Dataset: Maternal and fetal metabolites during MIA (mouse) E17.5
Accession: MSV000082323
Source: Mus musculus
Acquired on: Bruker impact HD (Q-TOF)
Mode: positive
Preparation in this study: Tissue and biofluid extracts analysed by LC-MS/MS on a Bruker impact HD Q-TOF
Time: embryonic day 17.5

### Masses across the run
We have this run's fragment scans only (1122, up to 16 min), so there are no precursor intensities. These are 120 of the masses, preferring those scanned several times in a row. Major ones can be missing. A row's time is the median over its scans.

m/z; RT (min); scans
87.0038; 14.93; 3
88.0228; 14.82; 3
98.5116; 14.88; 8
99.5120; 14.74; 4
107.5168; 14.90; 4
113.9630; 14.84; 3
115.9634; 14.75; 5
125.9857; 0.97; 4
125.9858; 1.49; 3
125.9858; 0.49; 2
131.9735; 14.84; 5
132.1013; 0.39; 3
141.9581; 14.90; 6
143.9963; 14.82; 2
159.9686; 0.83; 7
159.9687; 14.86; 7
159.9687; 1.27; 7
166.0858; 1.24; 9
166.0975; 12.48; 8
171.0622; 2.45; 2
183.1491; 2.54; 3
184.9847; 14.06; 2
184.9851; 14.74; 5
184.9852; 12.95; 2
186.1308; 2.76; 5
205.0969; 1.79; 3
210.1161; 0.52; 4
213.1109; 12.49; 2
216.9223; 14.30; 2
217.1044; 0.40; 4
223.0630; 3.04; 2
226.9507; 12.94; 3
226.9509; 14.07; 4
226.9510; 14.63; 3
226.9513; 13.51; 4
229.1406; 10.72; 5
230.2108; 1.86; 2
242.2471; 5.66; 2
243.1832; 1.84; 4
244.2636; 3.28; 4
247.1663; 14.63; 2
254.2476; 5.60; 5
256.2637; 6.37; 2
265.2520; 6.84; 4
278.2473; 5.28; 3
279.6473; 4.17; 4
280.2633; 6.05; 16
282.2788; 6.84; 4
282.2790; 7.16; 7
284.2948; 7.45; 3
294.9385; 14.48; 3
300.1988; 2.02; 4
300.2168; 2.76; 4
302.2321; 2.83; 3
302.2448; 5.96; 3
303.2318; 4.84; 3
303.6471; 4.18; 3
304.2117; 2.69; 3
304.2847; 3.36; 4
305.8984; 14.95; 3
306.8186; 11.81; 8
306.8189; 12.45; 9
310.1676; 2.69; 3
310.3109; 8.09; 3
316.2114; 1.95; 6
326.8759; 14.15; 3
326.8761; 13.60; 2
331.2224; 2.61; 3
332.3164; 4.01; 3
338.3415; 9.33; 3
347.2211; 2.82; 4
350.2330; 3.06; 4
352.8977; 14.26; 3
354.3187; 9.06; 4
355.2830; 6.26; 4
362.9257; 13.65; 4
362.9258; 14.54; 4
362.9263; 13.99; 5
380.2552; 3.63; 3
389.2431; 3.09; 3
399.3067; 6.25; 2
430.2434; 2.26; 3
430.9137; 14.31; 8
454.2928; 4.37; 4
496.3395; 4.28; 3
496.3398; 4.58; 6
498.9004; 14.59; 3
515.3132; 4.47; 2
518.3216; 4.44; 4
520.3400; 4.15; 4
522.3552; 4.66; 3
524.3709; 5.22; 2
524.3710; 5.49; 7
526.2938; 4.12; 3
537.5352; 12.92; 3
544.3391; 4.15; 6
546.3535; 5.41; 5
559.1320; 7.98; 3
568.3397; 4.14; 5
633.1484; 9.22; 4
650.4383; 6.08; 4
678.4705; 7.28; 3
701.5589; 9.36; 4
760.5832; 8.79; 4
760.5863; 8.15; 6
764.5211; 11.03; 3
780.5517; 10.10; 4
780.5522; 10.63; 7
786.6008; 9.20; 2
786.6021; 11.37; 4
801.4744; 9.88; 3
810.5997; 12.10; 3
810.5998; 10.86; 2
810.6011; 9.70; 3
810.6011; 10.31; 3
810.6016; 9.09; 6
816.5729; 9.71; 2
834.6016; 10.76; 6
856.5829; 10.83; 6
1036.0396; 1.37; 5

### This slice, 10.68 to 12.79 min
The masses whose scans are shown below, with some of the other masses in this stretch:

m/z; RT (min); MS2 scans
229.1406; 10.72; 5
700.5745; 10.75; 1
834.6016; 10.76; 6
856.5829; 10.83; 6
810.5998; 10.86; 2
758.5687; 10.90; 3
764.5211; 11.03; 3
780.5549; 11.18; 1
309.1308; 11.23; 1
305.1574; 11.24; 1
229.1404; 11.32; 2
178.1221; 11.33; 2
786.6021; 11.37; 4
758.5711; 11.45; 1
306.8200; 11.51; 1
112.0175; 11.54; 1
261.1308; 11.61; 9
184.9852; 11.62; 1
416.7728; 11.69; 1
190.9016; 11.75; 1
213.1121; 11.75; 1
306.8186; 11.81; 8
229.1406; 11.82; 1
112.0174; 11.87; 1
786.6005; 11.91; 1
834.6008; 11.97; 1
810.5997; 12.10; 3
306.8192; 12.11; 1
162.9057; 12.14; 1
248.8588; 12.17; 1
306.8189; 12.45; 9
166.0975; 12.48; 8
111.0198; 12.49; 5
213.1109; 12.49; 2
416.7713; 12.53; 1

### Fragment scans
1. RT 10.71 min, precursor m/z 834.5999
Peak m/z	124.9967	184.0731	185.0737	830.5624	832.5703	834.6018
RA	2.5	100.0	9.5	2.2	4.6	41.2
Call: Level 3: PC 40:6 | C48H84NO8P | [M+H]+. Only the total of carbons and double bonds is known.

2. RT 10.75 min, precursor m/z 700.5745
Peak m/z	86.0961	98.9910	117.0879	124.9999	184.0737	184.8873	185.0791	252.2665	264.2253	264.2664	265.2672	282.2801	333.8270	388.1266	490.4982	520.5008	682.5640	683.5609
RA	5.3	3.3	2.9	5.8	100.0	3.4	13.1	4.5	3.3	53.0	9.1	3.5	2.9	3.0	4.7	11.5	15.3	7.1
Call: Assigned ions: 682.5640 C40H76NO7+, 490.4982 C33H64NO+, 264.2664 C18H34N+, 252.2665 C17H34N+. Fragments are those of a hexosylceramide. Mass fits HexCer 18:1;O2/16:0, C40H77NO8, as [M+H]+. Double-bond positions are not determined.

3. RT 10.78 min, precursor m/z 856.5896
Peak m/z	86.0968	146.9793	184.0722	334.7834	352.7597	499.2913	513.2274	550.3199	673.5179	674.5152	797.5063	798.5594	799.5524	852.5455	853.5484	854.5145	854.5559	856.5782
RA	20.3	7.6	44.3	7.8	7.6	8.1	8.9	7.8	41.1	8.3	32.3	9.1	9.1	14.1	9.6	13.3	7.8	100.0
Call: Comes out with scan 1, and together they fit one molecule, C48H84NO8P, as [M+H]+ there and [M+Na]+ here. The ion is then C48H84NNaO8P+.

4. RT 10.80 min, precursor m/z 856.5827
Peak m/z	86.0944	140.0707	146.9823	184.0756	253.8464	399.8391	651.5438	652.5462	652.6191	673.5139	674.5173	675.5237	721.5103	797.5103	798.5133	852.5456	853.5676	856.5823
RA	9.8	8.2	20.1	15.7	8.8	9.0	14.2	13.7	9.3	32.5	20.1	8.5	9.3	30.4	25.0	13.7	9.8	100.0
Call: Appears at about the same time as scan 1, and together they fit one molecule, C48H84NO8P, as [M+H]+ there and [M+Na]+ here. The ion is then C48H84NNaO8P+.

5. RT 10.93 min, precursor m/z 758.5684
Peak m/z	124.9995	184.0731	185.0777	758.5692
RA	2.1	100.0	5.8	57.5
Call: Level 3: PC 34:2 | C42H80NO8P | [M+H]+. Sum composition; the individual chains are not resolved.

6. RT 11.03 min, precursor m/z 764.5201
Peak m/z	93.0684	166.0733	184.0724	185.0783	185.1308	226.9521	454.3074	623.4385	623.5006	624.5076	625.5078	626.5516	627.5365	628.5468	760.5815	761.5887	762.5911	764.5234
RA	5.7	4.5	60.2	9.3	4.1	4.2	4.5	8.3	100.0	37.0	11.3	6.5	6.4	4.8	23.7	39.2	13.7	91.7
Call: Losses from the precursor: C2H8NO4P to 623.5006. Assigned product ions: 624.5076 C37H71NO4P+, 184.0724 C5H15NO4P+. Ion formula C43H75NO8P+; adduct and structure open.

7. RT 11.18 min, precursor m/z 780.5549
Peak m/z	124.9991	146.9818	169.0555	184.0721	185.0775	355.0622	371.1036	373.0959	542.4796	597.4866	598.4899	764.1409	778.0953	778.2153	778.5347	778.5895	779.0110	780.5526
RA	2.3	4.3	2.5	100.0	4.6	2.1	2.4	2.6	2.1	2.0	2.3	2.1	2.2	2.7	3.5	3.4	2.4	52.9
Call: Likely formula C44H78NO8P ([M+H]+, ion C44H79NO8P+). (p = 0.94) Likely class: Glycerophospholipids.

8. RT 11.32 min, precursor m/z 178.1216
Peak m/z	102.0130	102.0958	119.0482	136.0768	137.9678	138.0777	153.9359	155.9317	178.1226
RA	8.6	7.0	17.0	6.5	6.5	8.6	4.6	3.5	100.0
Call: Losses from the precursor: C3H9N to 119.0482. Best ion formula, uncertain: C11H16NO+. A better scan would help confirm this.

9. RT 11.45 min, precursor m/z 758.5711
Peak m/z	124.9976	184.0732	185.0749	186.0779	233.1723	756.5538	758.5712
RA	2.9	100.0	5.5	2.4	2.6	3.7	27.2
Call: PC 34:2, C42H80NO8P, [M+H]+; phosphatidylcholine by its class-specific fragments. Sum composition; the individual chains are not resolved.

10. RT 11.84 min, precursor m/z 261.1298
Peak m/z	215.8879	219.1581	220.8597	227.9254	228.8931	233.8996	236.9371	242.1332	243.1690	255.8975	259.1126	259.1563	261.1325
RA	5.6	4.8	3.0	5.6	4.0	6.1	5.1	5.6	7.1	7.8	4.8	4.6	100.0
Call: Likely inorganic or metal-containing ion. A better scan would help confirm this. (p = 0.64)

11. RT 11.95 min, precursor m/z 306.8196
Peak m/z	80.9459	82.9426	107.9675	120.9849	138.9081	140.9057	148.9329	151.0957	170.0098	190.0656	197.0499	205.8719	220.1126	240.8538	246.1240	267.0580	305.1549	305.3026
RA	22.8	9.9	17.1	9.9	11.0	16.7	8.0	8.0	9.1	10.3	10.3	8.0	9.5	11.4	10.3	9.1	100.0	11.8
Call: Likely inorganic or metal-containing ion. A better scan would help confirm this. (p = 0.70)

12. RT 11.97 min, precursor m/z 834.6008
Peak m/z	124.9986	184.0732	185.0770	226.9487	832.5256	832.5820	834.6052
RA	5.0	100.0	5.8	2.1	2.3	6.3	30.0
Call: Assigned ions: 184.0732 C5H15NO4P+, 124.9986 C2H6O4P+. phosphatidylcholine; PC 40:6; C48H84NO8P; [M+H]+. Only the total of carbons and double bonds is known.

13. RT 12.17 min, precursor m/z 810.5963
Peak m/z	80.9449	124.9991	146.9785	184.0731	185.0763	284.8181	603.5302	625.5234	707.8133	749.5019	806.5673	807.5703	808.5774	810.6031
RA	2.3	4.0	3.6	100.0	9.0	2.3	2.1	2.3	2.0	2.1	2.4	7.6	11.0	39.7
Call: Likely formula C46H84NO8P ([M+H]+, ion C46H85NO8P+). A better scan would help confirm this. (p = 0.87)

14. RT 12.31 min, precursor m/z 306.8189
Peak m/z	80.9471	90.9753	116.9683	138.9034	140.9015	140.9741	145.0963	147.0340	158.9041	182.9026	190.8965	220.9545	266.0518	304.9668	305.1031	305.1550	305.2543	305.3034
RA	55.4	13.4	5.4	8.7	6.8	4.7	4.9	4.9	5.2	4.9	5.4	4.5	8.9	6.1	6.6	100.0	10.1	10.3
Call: Likely inorganic or metal-containing ion. A better scan would help confirm this. (p = 0.67)

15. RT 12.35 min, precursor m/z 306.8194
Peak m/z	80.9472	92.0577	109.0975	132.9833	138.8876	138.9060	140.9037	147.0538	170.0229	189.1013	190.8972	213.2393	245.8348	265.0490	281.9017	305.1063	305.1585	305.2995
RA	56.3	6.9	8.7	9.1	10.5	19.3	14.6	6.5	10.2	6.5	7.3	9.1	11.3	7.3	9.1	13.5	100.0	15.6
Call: Likely inorganic or metal-containing ion. A better scan would help confirm this. (p = 0.77)

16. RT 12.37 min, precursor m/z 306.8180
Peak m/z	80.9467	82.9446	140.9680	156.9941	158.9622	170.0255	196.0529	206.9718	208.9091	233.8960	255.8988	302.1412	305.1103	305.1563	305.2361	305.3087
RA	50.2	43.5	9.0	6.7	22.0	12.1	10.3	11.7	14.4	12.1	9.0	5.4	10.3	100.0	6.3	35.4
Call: Likely inorganic or metal-containing ion. A better scan would help confirm this. (p = 0.66)

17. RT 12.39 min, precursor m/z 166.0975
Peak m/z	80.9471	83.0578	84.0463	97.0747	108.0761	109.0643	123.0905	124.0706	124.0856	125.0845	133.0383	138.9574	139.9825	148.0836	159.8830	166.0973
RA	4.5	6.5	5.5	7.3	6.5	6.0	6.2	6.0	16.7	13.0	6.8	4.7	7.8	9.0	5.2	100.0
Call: Losses from the precursor: HNCO to 123.0905. Peaks explained: 124.0856 C6H10N3+, 123.0905 C7H11N2+, 97.0747 C5H9N2+. Best ion formula, uncertain: C8H12N3O+.

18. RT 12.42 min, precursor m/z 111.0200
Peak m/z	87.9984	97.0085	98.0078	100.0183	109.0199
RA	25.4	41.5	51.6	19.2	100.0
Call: Best ion formula, uncertain: C2H8O3P+. A better scan would help confirm this. Much of the strong signal is not assigned to this ion.

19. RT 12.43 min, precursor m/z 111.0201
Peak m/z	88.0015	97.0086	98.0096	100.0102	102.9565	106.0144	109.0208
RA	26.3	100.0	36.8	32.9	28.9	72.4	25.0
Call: Best ion formula, uncertain: C2H8O3P+. A better scan would help confirm this.

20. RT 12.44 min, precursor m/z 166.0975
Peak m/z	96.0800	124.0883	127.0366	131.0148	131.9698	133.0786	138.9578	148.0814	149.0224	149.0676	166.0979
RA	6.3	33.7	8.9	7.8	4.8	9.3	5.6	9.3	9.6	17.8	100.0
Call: Best ion formula, uncertain: C8H12N3O+. A better scan would help confirm this.

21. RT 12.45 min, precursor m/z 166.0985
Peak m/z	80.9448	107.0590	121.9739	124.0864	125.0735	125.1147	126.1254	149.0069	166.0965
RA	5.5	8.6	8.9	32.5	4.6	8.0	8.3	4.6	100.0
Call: Best ion formula, uncertain: C8H12N3O+. A better scan would help confirm this.

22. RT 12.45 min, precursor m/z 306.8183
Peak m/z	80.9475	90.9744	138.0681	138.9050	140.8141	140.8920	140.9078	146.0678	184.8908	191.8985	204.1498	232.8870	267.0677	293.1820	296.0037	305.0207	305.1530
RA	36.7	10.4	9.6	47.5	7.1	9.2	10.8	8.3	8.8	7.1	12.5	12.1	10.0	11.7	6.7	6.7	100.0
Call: Likely inorganic or metal-containing ion. A better scan would help confirm this. (p = 0.71)

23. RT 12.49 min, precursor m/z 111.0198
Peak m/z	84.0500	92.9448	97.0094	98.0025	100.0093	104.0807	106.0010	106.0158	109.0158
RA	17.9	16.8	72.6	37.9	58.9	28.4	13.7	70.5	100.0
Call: Best ion formula, uncertain: C2H8O3P+. A better scan would help confirm this. Much of the strong signal is not assigned to this ion.

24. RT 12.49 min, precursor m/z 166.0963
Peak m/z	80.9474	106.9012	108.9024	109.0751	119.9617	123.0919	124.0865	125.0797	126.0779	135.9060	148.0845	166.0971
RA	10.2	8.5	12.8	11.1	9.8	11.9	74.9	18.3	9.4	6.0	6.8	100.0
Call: Losses from the precursor: C2H2O to 124.0865. Best ion formula, uncertain: C8H12N3O+. A better scan would help confirm this. (p = 0.70).
Candidates for C8H11N3O [M+H]+, with the chance of each:
- 0.05 N-(2,5-dimethylpyrimidin-4-yl)acetamide, CC(=O)Nc1nc(C)ncc1C (in silico)
- 0.04 N-(2,6-dimethylpyrimidin-4-yl)acetamide, CC(=O)Nc1cc(C)nc(C)n1 (in silico)
- 0.04 N-(4,6-dimethylpyrimidin-2-yl)acetamide, CC(=O)Nc1nc(C)cc(C)n1
- 0.87 other

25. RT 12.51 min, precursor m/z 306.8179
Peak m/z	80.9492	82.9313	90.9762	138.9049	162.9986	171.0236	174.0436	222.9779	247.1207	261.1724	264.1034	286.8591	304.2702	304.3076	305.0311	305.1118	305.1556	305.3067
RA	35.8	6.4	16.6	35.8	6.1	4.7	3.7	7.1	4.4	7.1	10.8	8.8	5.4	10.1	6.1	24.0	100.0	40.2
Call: Likely inorganic or metal-containing ion. A better scan would help confirm this. (p = 0.61)

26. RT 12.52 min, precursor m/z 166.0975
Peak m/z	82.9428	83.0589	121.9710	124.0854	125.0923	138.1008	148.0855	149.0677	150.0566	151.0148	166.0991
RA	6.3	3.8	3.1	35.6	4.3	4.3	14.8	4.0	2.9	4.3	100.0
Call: Ion formula C8H12N3O+; adduct and structure open. A better scan would help confirm this.

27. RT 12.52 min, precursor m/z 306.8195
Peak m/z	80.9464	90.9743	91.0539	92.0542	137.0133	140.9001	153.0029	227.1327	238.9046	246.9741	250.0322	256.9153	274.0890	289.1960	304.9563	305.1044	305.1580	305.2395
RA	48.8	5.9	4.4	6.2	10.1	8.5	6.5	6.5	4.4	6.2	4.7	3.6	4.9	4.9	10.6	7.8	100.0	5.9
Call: Likely inorganic or metal-containing ion. A better scan would help confirm this. (p = 0.78)

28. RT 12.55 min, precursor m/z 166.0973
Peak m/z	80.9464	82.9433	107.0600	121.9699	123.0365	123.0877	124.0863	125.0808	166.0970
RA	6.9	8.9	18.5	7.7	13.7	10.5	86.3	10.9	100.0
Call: Losses from the precursor: C2H2O to 124.0863. Likely formula C8H11N3O ([M+H]+, ion C8H12N3O+). A better scan would help confirm this. (p = 0.80).
Candidates for C8H11N3O [M+H]+, with the chance of each:
- 0.06 N-(2,5-dimethylpyrimidin-4-yl)acetamide, CC(=O)Nc1nc(C)ncc1C (in silico)
- 0.04 N-(2,6-dimethylpyrimidin-4-yl)acetamide, CC(=O)Nc1cc(C)nc(C)n1 (in silico)
- 0.04 N-(4,6-dimethylpyrimidin-2-yl)acetamide, CC(=O)Nc1nc(C)cc(C)n1
- 0.86 other

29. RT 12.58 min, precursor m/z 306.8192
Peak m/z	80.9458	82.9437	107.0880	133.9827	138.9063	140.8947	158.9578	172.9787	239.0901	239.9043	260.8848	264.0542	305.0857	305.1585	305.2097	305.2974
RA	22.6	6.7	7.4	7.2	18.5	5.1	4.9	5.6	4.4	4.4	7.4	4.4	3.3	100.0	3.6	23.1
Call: Likely inorganic or metal-containing ion. A better scan would help confirm this. (p = 0.78)

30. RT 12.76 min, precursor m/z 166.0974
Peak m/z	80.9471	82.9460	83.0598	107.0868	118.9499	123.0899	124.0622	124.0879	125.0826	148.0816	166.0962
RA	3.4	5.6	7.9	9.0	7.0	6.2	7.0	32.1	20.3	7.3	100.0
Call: Losses from the precursor: C2H2O to 124.0879. Fragments: 124.0879 C6H10N3+, 83.0598 C4H7N2+. Best ion formula, uncertain: C8H12N3O+. (p = 0.66)

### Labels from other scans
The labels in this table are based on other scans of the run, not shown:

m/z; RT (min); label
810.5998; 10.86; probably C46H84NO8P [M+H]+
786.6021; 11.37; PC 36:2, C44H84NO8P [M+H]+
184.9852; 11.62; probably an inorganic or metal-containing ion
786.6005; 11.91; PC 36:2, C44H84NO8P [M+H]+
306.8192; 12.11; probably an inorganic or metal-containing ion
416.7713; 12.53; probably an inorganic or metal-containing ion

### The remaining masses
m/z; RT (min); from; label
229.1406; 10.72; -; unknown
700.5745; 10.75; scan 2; HexCer 18:1;O2/16:0, C40H77NO8 [M+H]+
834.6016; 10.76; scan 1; PC 40:6, C48H84NO8P [M+H]+
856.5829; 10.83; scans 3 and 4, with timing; probably [M+Na]+ of the molecule that gives 834.6016 (PC 40:6)
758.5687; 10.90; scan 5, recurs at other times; PC 34:2, C42H80NO8P [M+H]+ (perhaps background, or a peak's tail)
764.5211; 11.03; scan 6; probably C43H75NO8P+
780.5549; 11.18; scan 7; probably C44H78NO8P [M+H]+
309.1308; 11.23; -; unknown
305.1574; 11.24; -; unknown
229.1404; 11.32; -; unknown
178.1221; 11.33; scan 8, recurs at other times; tentatively C11H16NO+ (perhaps background, or a peak's tail)
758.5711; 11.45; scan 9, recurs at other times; PC 34:2, C42H80NO8P [M+H]+ (perhaps background, or a peak's tail)
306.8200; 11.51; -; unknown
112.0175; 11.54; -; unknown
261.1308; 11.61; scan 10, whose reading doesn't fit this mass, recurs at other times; unknown (perhaps background, or a peak's tail)
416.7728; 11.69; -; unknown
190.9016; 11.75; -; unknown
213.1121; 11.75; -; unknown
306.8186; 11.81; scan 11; probably an inorganic or metal-containing ion
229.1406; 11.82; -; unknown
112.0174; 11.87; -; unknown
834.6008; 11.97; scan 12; PC 40:6, C48H84NO8P [M+H]+
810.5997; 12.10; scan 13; probably C46H84NO8P [M+H]+
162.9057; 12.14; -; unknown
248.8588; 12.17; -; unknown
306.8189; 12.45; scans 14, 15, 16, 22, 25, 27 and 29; probably an inorganic or metal-containing ion
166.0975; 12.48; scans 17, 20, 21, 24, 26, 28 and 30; probably C8H11N3O [M+H]+
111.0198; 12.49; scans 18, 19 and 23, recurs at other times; tentatively C2H8O3P+ (the spectrum may be mixed) (perhaps background, or a peak's tail)
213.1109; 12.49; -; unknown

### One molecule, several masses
- At 10.76 min, 2 masses probably come from one molecule, PC 40:6 (C48H84NO8P): 834.6016 [M+H]+ and 856.5829 [M+Na]+.